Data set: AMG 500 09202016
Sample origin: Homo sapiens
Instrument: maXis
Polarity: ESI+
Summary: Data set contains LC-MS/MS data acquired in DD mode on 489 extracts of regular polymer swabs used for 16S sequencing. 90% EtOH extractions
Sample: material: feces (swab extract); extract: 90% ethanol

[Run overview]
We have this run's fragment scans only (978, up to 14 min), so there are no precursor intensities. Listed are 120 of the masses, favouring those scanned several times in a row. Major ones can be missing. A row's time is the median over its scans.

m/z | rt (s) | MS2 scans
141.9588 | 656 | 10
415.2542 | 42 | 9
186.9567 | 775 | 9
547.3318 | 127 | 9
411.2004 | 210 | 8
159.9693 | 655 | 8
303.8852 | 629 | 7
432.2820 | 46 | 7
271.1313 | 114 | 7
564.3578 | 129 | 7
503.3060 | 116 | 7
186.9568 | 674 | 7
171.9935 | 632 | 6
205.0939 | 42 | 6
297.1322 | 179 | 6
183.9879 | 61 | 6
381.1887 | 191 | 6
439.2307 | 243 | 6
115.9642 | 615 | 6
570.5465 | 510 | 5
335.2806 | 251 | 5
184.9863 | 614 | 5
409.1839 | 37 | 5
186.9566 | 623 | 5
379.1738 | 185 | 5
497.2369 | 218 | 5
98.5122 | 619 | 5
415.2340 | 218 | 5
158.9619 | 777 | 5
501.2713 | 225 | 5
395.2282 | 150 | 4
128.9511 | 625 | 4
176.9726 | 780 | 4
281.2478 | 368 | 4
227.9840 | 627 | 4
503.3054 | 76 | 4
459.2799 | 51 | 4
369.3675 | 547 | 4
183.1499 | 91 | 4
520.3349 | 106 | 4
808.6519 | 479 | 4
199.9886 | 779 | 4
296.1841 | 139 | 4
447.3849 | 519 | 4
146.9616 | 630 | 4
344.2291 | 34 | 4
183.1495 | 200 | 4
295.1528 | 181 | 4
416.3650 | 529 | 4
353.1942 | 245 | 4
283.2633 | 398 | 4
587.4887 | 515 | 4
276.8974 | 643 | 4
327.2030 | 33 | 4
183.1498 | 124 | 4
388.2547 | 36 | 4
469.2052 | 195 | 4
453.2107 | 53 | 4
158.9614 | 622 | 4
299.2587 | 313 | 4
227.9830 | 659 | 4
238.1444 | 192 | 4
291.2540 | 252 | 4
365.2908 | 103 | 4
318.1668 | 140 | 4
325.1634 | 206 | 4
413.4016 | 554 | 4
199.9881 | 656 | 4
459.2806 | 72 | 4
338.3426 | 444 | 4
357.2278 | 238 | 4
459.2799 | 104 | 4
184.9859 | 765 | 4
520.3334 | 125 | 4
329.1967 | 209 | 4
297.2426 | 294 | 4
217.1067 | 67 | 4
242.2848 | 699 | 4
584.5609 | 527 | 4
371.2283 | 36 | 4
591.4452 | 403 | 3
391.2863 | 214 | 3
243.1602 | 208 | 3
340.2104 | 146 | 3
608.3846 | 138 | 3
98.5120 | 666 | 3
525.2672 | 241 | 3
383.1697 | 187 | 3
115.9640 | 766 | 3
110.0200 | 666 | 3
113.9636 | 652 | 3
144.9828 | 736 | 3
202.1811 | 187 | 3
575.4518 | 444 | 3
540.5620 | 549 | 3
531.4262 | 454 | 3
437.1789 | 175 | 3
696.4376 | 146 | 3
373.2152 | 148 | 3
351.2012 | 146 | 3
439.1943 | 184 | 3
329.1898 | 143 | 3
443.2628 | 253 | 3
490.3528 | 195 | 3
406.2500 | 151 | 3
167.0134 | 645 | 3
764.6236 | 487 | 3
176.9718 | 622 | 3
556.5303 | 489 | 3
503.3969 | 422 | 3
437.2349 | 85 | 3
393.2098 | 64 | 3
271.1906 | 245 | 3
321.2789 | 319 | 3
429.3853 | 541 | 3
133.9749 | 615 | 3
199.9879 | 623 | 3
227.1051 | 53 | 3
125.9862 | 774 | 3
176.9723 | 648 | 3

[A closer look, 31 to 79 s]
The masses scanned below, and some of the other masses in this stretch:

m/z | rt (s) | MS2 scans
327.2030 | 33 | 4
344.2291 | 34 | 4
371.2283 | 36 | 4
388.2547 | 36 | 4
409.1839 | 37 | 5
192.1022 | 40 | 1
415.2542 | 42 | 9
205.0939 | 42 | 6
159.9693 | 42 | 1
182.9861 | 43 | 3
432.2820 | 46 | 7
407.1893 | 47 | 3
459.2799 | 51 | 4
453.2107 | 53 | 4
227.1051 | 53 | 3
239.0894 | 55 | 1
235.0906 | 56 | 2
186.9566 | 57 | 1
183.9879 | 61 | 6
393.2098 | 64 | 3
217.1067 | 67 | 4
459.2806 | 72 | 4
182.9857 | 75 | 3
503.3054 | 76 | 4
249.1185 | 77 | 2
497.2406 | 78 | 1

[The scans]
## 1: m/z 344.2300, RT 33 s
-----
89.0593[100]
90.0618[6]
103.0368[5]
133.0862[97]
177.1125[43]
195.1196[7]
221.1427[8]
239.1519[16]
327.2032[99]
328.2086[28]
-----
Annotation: Likely heptaethylene glycol, OCCOCCOCCOCCOCCOCCOCCO (C14H30O8, [M+NH4]+). This scan alone may not settle the call. Estimated probability 0.86.
Candidates for C14H30O8 [M+NH4]+, with the chance of each:
  86% heptaethylene glycol, OCCOCCOCCOCCOCCOCCOCCO
  14% not listed
Peak assignments:
  239.1519 = C13H21NO3+•
  177.1125 = C8H17O4+
  133.0862 = C6H13O3+
  89.0593 = C4H9O2+

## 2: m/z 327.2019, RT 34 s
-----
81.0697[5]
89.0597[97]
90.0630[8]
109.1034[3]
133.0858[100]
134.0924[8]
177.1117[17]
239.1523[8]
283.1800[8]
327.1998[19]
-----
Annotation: Elutes with scan 1, and together they fit one molecule, C14H30O8, as [M+NH4]+ there and [M+H]+ here. [M+H]+ of C14H30O8; best candidate, uncertain: heptaethylene glycol, OCCOCCOCCOCCOCCOCCOCCO. Estimated probability 0.62. Class: Organooxygen compounds. This scan alone may not settle the call.
Candidates for C14H30O8 [M+H]+, with the chance of each:
  62% heptaethylene glycol, OCCOCCOCCOCCOCCOCCOCCO
  38% not listed
Peak assignments:
  327.1998 = precursor
  177.1117 = C8H17O4+ (C6H14O4 lost)
  133.0858 = C6H13O3+ (C8H18O5 lost)
  89.0597 = C4H9O2+
  81.0697 = C6H9+

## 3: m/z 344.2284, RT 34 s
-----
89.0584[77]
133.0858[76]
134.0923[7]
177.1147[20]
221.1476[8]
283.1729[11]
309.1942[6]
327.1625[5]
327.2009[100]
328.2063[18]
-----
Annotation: Tentative composition C14H34NO8+. This scan alone may not settle the call. Estimated probability 0.88.
Peak assignments:
  327.2009 = C14H31O8+ (NH3 lost)
  177.1147 = C11H15NO+•
  133.0858 = C6H13O3+

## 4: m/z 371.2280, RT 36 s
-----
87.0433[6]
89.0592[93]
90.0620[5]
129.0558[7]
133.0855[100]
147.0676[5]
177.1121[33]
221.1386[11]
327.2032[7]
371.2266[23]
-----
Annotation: C16H34O9, seen as [M+H]+; assigned to Octaethylene glycol, OCCOCCOCCOCCOCCOCCOCCOCCO. Estimated probability 0.90. Class: Organooxygen compounds.
Candidates for C16H34O9 [M+H]+, with the chance of each:
  90% Octaethylene glycol, OCCOCCOCCOCCOCCOCCOCCOCCO
  10% not listed
Peak assignments:
  371.2266 = precursor
  221.1386 = C10H21O5+ (C6H14O4 lost)
  177.1121 = C8H17O4+ (C8H18O5 lost)
  133.0855 = C6H13O3+
  89.0592 = C4H9O2+
  87.0433 = C4H7O2+

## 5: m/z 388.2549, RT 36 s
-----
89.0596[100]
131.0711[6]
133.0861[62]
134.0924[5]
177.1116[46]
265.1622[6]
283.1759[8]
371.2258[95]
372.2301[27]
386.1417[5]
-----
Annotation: Comes out with scan 4, and together they fit one molecule, C16H34O9, as [M+H]+ there and [M+NH4]+ here. Likely Octaethylene glycol, OCCOCCOCCOCCOCCOCCOCCOCCO (C16H34O9, [M+NH4]+). Estimated probability 0.89. Class: Organooxygen compounds.
Candidates for C16H34O9 [M+NH4]+, with the chance of each:
  89% Octaethylene glycol, OCCOCCOCCOCCOCCOCCOCCOCCO
  11% not listed
Peak assignments:
  371.2258 = C16H35O9+ (NH3 lost)
  283.1759 = C12H27O7+ (C4H11NO2 lost)
  177.1116 = C8H17O4+
  133.0861 = C6H13O3+
  131.0711 = C6H11O3+
  89.0596 = C4H9O2+

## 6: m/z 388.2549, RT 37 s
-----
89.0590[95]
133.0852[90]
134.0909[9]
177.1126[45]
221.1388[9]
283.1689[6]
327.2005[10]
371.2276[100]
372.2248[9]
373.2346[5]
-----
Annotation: Appears at about the same time as scan 4, and together they fit one molecule, C16H34O9, as [M+H]+ there and [M+NH4]+ here. Likely Octaethylene glycol, OCCOCCOCCOCCOCCOCCOCCOCCO (C16H34O9, [M+NH4]+). Estimated probability 0.90. Class: Organooxygen compounds.
Candidates for C16H34O9 [M+NH4]+, with the chance of each:
  90% Octaethylene glycol, OCCOCCOCCOCCOCCOCCOCCOCCO
  10% not listed
Peak assignments:
  371.2276 = C16H35O9+ (NH3 lost)
  327.2005 = C14H31O8+ (C2H7NO lost)
  177.1126 = C8H17O4+
  133.0852 = C6H13O3+
  89.0590 = C4H9O2+

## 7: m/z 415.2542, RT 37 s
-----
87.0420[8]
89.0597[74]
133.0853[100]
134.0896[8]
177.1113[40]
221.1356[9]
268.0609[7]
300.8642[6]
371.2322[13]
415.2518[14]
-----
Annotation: Likely Nonaethylene glycol, OCCOCCOCCOCCOCCOCCOCCOCCOCCO (C18H38O10, [M+H]+). Estimated probability 0.90. Class: Organooxygen compounds. This scan alone may not settle the call.
Candidates for C18H38O10 [M+H]+, with the chance of each:
  90% Nonaethylene glycol, OCCOCCOCCOCCOCCOCCOCCOCCOCCO
  10% not listed
Peak assignments:
  415.2518 = precursor
  177.1113 = C8H17O4+
  133.0853 = C6H13O3+
  89.0597 = C4H9O2+

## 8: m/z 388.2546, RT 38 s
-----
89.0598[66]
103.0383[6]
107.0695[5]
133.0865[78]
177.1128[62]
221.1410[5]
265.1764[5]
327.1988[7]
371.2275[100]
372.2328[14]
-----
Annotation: Comes out with scan 4, and the two masses fit one molecule, C16H34O9, as [M+H]+ there and [M+NH4]+ here. Likely Octaethylene glycol, OCCOCCOCCOCCOCCOCCOCCOCCO (C16H34O9, [M+NH4]+). Estimated probability 0.89. Class: Organooxygen compounds.
Candidates for C16H34O9 [M+NH4]+, with the chance of each:
  89% Octaethylene glycol, OCCOCCOCCOCCOCCOCCOCCOCCO
  11% not listed
Peak assignments:
  371.2275 = C16H35O9+ (NH3 lost)
  177.1128 = C8H17O4+
  133.0865 = C6H13O3+
  107.0695 = C4H11O3+
  103.0383 = C4H7O3+
  89.0598 = C4H9O2+

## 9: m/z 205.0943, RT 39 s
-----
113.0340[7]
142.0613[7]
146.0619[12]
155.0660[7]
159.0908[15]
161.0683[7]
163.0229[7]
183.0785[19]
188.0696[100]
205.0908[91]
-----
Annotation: Low-mass fragments fit 159.0908 C10H11N2+, 113.0340 C4H5N2O2+.

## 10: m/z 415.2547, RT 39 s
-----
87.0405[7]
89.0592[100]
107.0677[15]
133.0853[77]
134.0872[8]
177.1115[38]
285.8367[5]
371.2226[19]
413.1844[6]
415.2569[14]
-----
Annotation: Likely Nonaethylene glycol, OCCOCCOCCOCCOCCOCCOCCOCCOCCO (C18H38O10, [M+H]+). Estimated probability 0.90. Class: Organooxygen compounds. This scan alone may not settle the call.
Candidates for C18H38O10 [M+H]+, with the chance of each:
  90% Nonaethylene glycol, OCCOCCOCCOCCOCCOCCOCCOCCOCCO
  10% not listed
Peak assignments:
  415.2569 = precursor
  177.1115 = C8H17O4+
  133.0853 = C6H13O3+
  89.0592 = C4H9O2+

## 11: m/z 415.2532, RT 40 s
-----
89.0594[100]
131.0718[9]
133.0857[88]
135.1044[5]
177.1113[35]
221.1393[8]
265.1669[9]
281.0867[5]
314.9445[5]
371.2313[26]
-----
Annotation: Likely Nonaethylene glycol, OCCOCCOCCOCCOCCOCCOCCOCCOCCO (C18H38O10, [M+H]+). Estimated probability 0.86. Class: Organooxygen compounds. This scan alone may not settle the call.
Candidates for C18H38O10 [M+H]+, with the chance of each:
  86% Nonaethylene glycol, OCCOCCOCCOCCOCCOCCOCCOCCOCCO
  14% not listed
Peak assignments:
  221.1393 = C10H21O5+ (C8H18O5 lost)
  177.1113 = C8H17O4+
  133.0857 = C6H13O3+
  89.0594 = C4H9O2+

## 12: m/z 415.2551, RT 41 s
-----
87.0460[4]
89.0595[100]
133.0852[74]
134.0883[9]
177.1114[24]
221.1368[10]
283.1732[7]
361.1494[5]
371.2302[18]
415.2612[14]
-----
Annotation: Likely Nonaethylene glycol, OCCOCCOCCOCCOCCOCCOCCOCCOCCO (C18H38O10, [M+H]+). Estimated probability 0.81. Class: Organooxygen compounds.
Candidates for C18H38O10 [M+H]+, with the chance of each:
  81% Nonaethylene glycol, OCCOCCOCCOCCOCCOCCOCCOCCOCCO
  19% not listed
Peak assignments:
  283.1732 = C12H27O7+ (C6H12O3 lost)
  221.1368 = C10H21O5+ (C8H18O5 lost)
  177.1114 = C8H17O4+
  133.0852 = C6H13O3+
  89.0595 = C4H9O2+

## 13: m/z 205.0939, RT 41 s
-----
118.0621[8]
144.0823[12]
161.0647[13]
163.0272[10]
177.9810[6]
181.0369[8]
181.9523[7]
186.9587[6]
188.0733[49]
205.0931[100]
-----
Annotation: No annotation.

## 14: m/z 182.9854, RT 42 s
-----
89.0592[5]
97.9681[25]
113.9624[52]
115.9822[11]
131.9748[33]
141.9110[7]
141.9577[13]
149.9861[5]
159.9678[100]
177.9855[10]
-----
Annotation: Likely inorganic or metal-containing ion. Estimated probability 0.80.

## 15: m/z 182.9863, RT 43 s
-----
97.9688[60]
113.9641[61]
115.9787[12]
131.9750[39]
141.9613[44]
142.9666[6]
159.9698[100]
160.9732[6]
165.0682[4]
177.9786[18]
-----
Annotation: Likely inorganic or metal-containing ion. Estimated probability 0.80.

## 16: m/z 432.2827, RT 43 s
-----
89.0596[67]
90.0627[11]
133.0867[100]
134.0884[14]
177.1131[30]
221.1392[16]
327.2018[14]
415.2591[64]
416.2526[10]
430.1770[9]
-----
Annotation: Appears at about the same time as scan 7, and the two masses fit one molecule, C18H38O10, as [M+H]+ there and [M+NH4]+ here. So this ion is probably C18H42NO10+.
Peak assignments:
  327.2018 = C14H31O8+ (C4H11NO2 lost)
  221.1392 = C10H21O5+
  133.0867 = C6H13O3+
  89.0596 = C4H9O2+

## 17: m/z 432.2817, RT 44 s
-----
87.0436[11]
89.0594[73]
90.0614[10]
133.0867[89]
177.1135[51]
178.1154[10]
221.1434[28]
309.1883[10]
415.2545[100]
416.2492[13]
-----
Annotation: Elutes with scan 7, and the two masses fit one molecule, C18H38O10, as [M+H]+ there and [M+NH4]+ here. Likely Nonaethylene glycol, OCCOCCOCCOCCOCCOCCOCCOCCOCCO (C18H38O10, [M+NH4]+). Estimated probability 0.83. Class: Organooxygen compounds.
Candidates for C18H38O10 [M+NH4]+, with the chance of each:
  83% Nonaethylene glycol, OCCOCCOCCOCCOCCOCCOCCOCCOCCO
  17% not listed
Peak assignments:
  416.2492 = C17H38NO10+ (CH4 lost)
  415.2545 = C18H39O10+ (NH3 lost)
  133.0867 = C6H13O3+
  89.0594 = C4H9O2+
  87.0436 = C4H7O2+

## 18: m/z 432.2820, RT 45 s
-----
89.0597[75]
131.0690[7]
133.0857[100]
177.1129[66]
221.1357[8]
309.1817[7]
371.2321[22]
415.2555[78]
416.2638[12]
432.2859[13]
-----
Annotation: Comes out with scan 7, and together they fit one molecule, C18H38O10, as [M+H]+ there and [M+NH4]+ here. Likely Nonaethylene glycol, OCCOCCOCCOCCOCCOCCOCCOCCOCCO (C18H38O10, [M+NH4]+). Estimated probability 0.83. Class: Organooxygen compounds.
Candidates for C18H38O10 [M+NH4]+, with the chance of each:
  83% Nonaethylene glycol, OCCOCCOCCOCCOCCOCCOCCOCCOCCO
  17% not listed
Peak assignments:
  415.2555 = C18H39O10+ (NH3 lost)
  177.1129 = C8H17O4+
  133.0857 = C6H13O3+
  89.0597 = C4H9O2+

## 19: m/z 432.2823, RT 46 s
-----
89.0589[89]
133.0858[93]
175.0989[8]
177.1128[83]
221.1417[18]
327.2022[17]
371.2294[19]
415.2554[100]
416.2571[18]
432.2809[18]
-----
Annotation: Comes out with scan 7, and the two masses fit one molecule, C18H38O10, as [M+H]+ there and [M+NH4]+ here. Likely Nonaethylene glycol, OCCOCCOCCOCCOCCOCCOCCOCCOCCO (C18H38O10, [M+NH4]+). Estimated probability 0.85. Class: Organooxygen compounds.
Candidates for C18H38O10 [M+NH4]+, with the chance of each:
  85% Nonaethylene glycol, OCCOCCOCCOCCOCCOCCOCCOCCOCCO
  15% not listed
Peak assignments:
  432.2809 = precursor
  415.2554 = C18H39O10+ (NH3 lost)
  371.2294 = C16H35O9+ (C2H7NO lost)
  327.2022 = C14H31O8+ (C4H11NO2 lost)
  221.1417 = C13H19NO2+•
  177.1128 = C8H17O4+
  133.0858 = C6H13O3+
  89.0589 = C4H9O2+

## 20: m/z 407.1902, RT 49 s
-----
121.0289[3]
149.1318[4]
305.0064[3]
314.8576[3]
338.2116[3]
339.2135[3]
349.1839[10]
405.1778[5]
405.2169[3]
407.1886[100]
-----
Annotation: Tentative composition C16H32NaO10+.

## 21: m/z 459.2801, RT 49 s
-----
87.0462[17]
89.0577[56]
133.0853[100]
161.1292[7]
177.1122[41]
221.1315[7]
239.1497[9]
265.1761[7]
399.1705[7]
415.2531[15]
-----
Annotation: Likely decaethylene glycol, OCCOCCOCCOCCOCCOCCOCCOCCOCCOCCO (C20H42O11, [M+H]+). Estimated probability 0.80. Class: Organooxygen compounds.
Candidates for C20H42O11 [M+H]+, with the chance of each:
  80% decaethylene glycol, OCCOCCOCCOCCOCCOCCOCCOCCOCCOCCO
  20% not listed
Peak assignments:
  415.2531 = C18H39O10+ (C2H4O lost)
  239.1497 = C10H23O6+
  221.1315 = C17H17+
  177.1122 = C8H17O4+
  133.0853 = C6H13O3+

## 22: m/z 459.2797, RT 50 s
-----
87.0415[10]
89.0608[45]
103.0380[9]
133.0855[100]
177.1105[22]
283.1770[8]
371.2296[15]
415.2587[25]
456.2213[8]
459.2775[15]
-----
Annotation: Likely decaethylene glycol, OCCOCCOCCOCCOCCOCCOCCOCCOCCOCCO (C20H42O11, [M+H]+).

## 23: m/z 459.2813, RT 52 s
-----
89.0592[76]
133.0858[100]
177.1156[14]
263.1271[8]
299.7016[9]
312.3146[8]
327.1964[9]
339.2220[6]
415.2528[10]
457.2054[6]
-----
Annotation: Likely decaethylene glycol, OCCOCCOCCOCCOCCOCCOCCOCCOCCOCCO (C20H42O11, [M+H]+). Estimated probability 0.82. Class: Organooxygen compounds.
Candidates for C20H42O11 [M+H]+, with the chance of each:
  82% decaethylene glycol, OCCOCCOCCOCCOCCOCCOCCOCCOCCOCCO
  18% not listed
Peak assignments:
  415.2528 = C18H39O10+ (C2H4O lost)
  133.0858 = C6H13O3+
  89.0592 = C4H9O2+

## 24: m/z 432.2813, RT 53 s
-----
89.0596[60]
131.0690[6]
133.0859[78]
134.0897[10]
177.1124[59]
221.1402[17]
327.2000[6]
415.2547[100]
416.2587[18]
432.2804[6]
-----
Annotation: This mass peaks at the same time as that of scan 7, and together they fit one molecule, C18H38O10, as [M+H]+ there and [M+NH4]+ here. Likely Nonaethylene glycol, OCCOCCOCCOCCOCCOCCOCCOCCOCCO (C18H38O10, [M+NH4]+). Estimated probability 0.86. Class: Organooxygen compounds.
Candidates for C18H38O10 [M+NH4]+, with the chance of each:
  86% Nonaethylene glycol, OCCOCCOCCOCCOCCOCCOCCOCCOCCO
  14% not listed
Peak assignments:
  432.2804 = precursor
  415.2547 = C18H39O10+ (NH3 lost)
  327.2000 = C14H31O8+ (C4H11NO2 lost)
  221.1402 = C13H19NO2+•
  177.1124 = C8H17O4+
  133.0859 = C6H13O3+
  89.0596 = C4H9O2+

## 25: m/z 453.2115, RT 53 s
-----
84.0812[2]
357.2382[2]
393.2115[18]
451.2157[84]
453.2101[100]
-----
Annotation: Tentative composition C18H38KO10+. This ion alone may not settle the call.

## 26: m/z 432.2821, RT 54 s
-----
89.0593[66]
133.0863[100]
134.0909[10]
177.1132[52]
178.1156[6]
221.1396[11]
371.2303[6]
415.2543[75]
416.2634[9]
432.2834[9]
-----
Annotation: This mass peaks at the same time as that of scan 7, and the two masses fit one molecule, C18H38O10, as [M+H]+ there and [M+NH4]+ here. Likely Nonaethylene glycol, OCCOCCOCCOCCOCCOCCOCCOCCOCCO (C18H38O10, [M+NH4]+). Estimated probability 0.86. Class: Organooxygen compounds.
Candidates for C18H38O10 [M+NH4]+, with the chance of each:
  86% Nonaethylene glycol, OCCOCCOCCOCCOCCOCCOCCOCCOCCO
  14% not listed
Peak assignments:
  432.2834 = precursor
  415.2543 = C18H39O10+ (NH3 lost)
  221.1396 = C13H19NO2+•
  133.0863 = C6H13O3+
  89.0593 = C4H9O2+

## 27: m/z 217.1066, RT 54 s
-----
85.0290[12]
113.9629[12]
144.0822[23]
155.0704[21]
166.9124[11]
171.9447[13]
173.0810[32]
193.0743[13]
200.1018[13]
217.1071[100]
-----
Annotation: Ion formula C10H17O5+; adduct and structure open. This scan alone may not settle the call.

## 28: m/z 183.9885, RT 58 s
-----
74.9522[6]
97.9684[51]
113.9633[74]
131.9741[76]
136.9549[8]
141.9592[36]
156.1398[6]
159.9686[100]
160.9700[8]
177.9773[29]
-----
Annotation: Likely inorganic or metal-containing ion. Estimated probability 0.80.

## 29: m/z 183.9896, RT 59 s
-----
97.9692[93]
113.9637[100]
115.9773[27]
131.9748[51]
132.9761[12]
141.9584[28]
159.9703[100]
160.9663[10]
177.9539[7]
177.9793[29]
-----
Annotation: Likely inorganic or metal-containing ion. Estimated probability 0.80.

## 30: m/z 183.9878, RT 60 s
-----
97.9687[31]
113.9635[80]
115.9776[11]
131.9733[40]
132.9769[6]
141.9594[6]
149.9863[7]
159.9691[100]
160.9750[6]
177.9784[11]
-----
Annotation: Likely inorganic or metal-containing ion. Estimated probability 0.80.

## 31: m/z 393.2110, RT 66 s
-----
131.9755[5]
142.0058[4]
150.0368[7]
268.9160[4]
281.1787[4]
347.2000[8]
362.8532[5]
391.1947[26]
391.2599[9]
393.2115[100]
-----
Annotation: Tentative composition C16H34NaO9+. This ion alone may not settle the call.

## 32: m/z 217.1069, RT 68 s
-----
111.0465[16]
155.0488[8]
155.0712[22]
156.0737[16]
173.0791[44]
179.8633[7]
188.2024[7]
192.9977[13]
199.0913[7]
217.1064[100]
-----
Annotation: Tentative composition C9H14N4NaO+. This scan alone may not settle the call.

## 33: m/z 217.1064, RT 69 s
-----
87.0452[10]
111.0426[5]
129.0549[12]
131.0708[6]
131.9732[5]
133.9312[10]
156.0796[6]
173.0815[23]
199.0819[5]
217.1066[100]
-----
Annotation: Tentative composition C9H14N4NaO+. This scan alone may not settle the call.

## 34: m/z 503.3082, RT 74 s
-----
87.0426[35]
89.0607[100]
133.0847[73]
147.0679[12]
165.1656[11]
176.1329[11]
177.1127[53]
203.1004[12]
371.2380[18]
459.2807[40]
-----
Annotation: Ion formula C22H47O12+; adduct and structure open.

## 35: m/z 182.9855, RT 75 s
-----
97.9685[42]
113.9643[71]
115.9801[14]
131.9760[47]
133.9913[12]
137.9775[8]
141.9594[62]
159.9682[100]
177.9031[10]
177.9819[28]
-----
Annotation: Likely inorganic or metal-containing ion. Estimated probability 0.80.

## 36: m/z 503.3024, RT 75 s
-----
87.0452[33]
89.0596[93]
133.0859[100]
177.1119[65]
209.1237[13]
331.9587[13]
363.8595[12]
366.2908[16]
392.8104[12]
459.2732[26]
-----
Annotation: Low-mass fragments fit 133.0859 C6H13O3+, 89.0596 C4H9O2+. Possible markers: 133.0859 (polyethylene glycol unit), 89.0596 (polyethylene glycol unit).

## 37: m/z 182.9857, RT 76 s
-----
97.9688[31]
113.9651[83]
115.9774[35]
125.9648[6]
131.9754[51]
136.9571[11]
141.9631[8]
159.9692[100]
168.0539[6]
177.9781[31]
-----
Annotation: Likely inorganic or metal-containing ion. Estimated probability 0.80.

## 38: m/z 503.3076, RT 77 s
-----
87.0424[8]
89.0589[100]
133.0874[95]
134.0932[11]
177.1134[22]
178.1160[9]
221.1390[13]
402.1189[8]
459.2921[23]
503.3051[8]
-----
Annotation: Ion formula C22H47O12+; adduct and structure open. This scan alone may not settle the call.

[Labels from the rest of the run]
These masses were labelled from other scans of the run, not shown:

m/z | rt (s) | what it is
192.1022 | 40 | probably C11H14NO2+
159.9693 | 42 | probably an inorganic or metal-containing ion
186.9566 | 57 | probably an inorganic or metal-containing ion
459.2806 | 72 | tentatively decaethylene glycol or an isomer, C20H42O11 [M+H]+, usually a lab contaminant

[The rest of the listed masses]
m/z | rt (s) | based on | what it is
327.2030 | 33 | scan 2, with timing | probably [M+H]+ of the molecule that gives 344.2291 (likely heptaethylene glycol), usually a lab contaminant
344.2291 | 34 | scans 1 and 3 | likely heptaethylene glycol, C14H30O8 [M+NH4]+, usually a lab contaminant
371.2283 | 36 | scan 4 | Octaethylene glycol, C16H34O9 [M+H]+, usually a lab contaminant
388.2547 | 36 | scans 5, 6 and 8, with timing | probably [M+NH4]+ of the molecule that gives 371.2283 (Octaethylene glycol), usually a lab contaminant
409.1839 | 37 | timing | probably [M+K]+ of the molecule that gives 371.2283 (Octaethylene glycol), usually a lab contaminant
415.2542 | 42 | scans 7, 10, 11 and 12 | likely Nonaethylene glycol, C18H38O10 [M+H]+, usually a lab contaminant
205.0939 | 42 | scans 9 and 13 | unassigned
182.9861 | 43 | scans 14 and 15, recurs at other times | probably an inorganic or metal-containing ion (perhaps background, or a peak's tail)
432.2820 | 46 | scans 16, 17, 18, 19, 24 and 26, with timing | probably [M+NH4]+ of the molecule that gives 415.2542 (likely Nonaethylene glycol), usually a lab contaminant
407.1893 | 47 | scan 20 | tentatively C16H32NaO10+
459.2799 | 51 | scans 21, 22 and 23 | likely decaethylene glycol, C20H42O11 [M+H]+, usually a lab contaminant
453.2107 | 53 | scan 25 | tentatively C18H38KO10+
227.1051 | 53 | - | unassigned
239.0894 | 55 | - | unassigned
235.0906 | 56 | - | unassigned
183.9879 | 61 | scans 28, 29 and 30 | probably an inorganic or metal-containing ion
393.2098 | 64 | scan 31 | tentatively C16H34NaO9+
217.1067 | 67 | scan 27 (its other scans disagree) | probably C10H17O5+
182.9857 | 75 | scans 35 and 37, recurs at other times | probably an inorganic or metal-containing ion (perhaps background, or a peak's tail)
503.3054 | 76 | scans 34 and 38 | probably C22H47O12+, in a PEG-type series, so probably a contaminant
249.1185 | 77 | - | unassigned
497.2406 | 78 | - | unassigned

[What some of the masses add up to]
- At 34 s, 2 masses probably come from one molecule, likely heptaethylene glycol (C14H30O8), usually a lab contaminant: 344.2291 [M+NH4]+ and 327.2030 [M+H]+.
- At 36 s, 3 masses probably come from one molecule, Octaethylene glycol (C16H34O9), usually a lab contaminant: 371.2283 [M+H]+, 388.2547 [M+NH4]+ and 409.1839 [M+K]+.
- At 42 s, 2 masses probably come from one molecule, likely Nonaethylene glycol (C18H38O10), usually a lab contaminant: 415.2542 [M+H]+ and 432.2820 [M+NH4]+.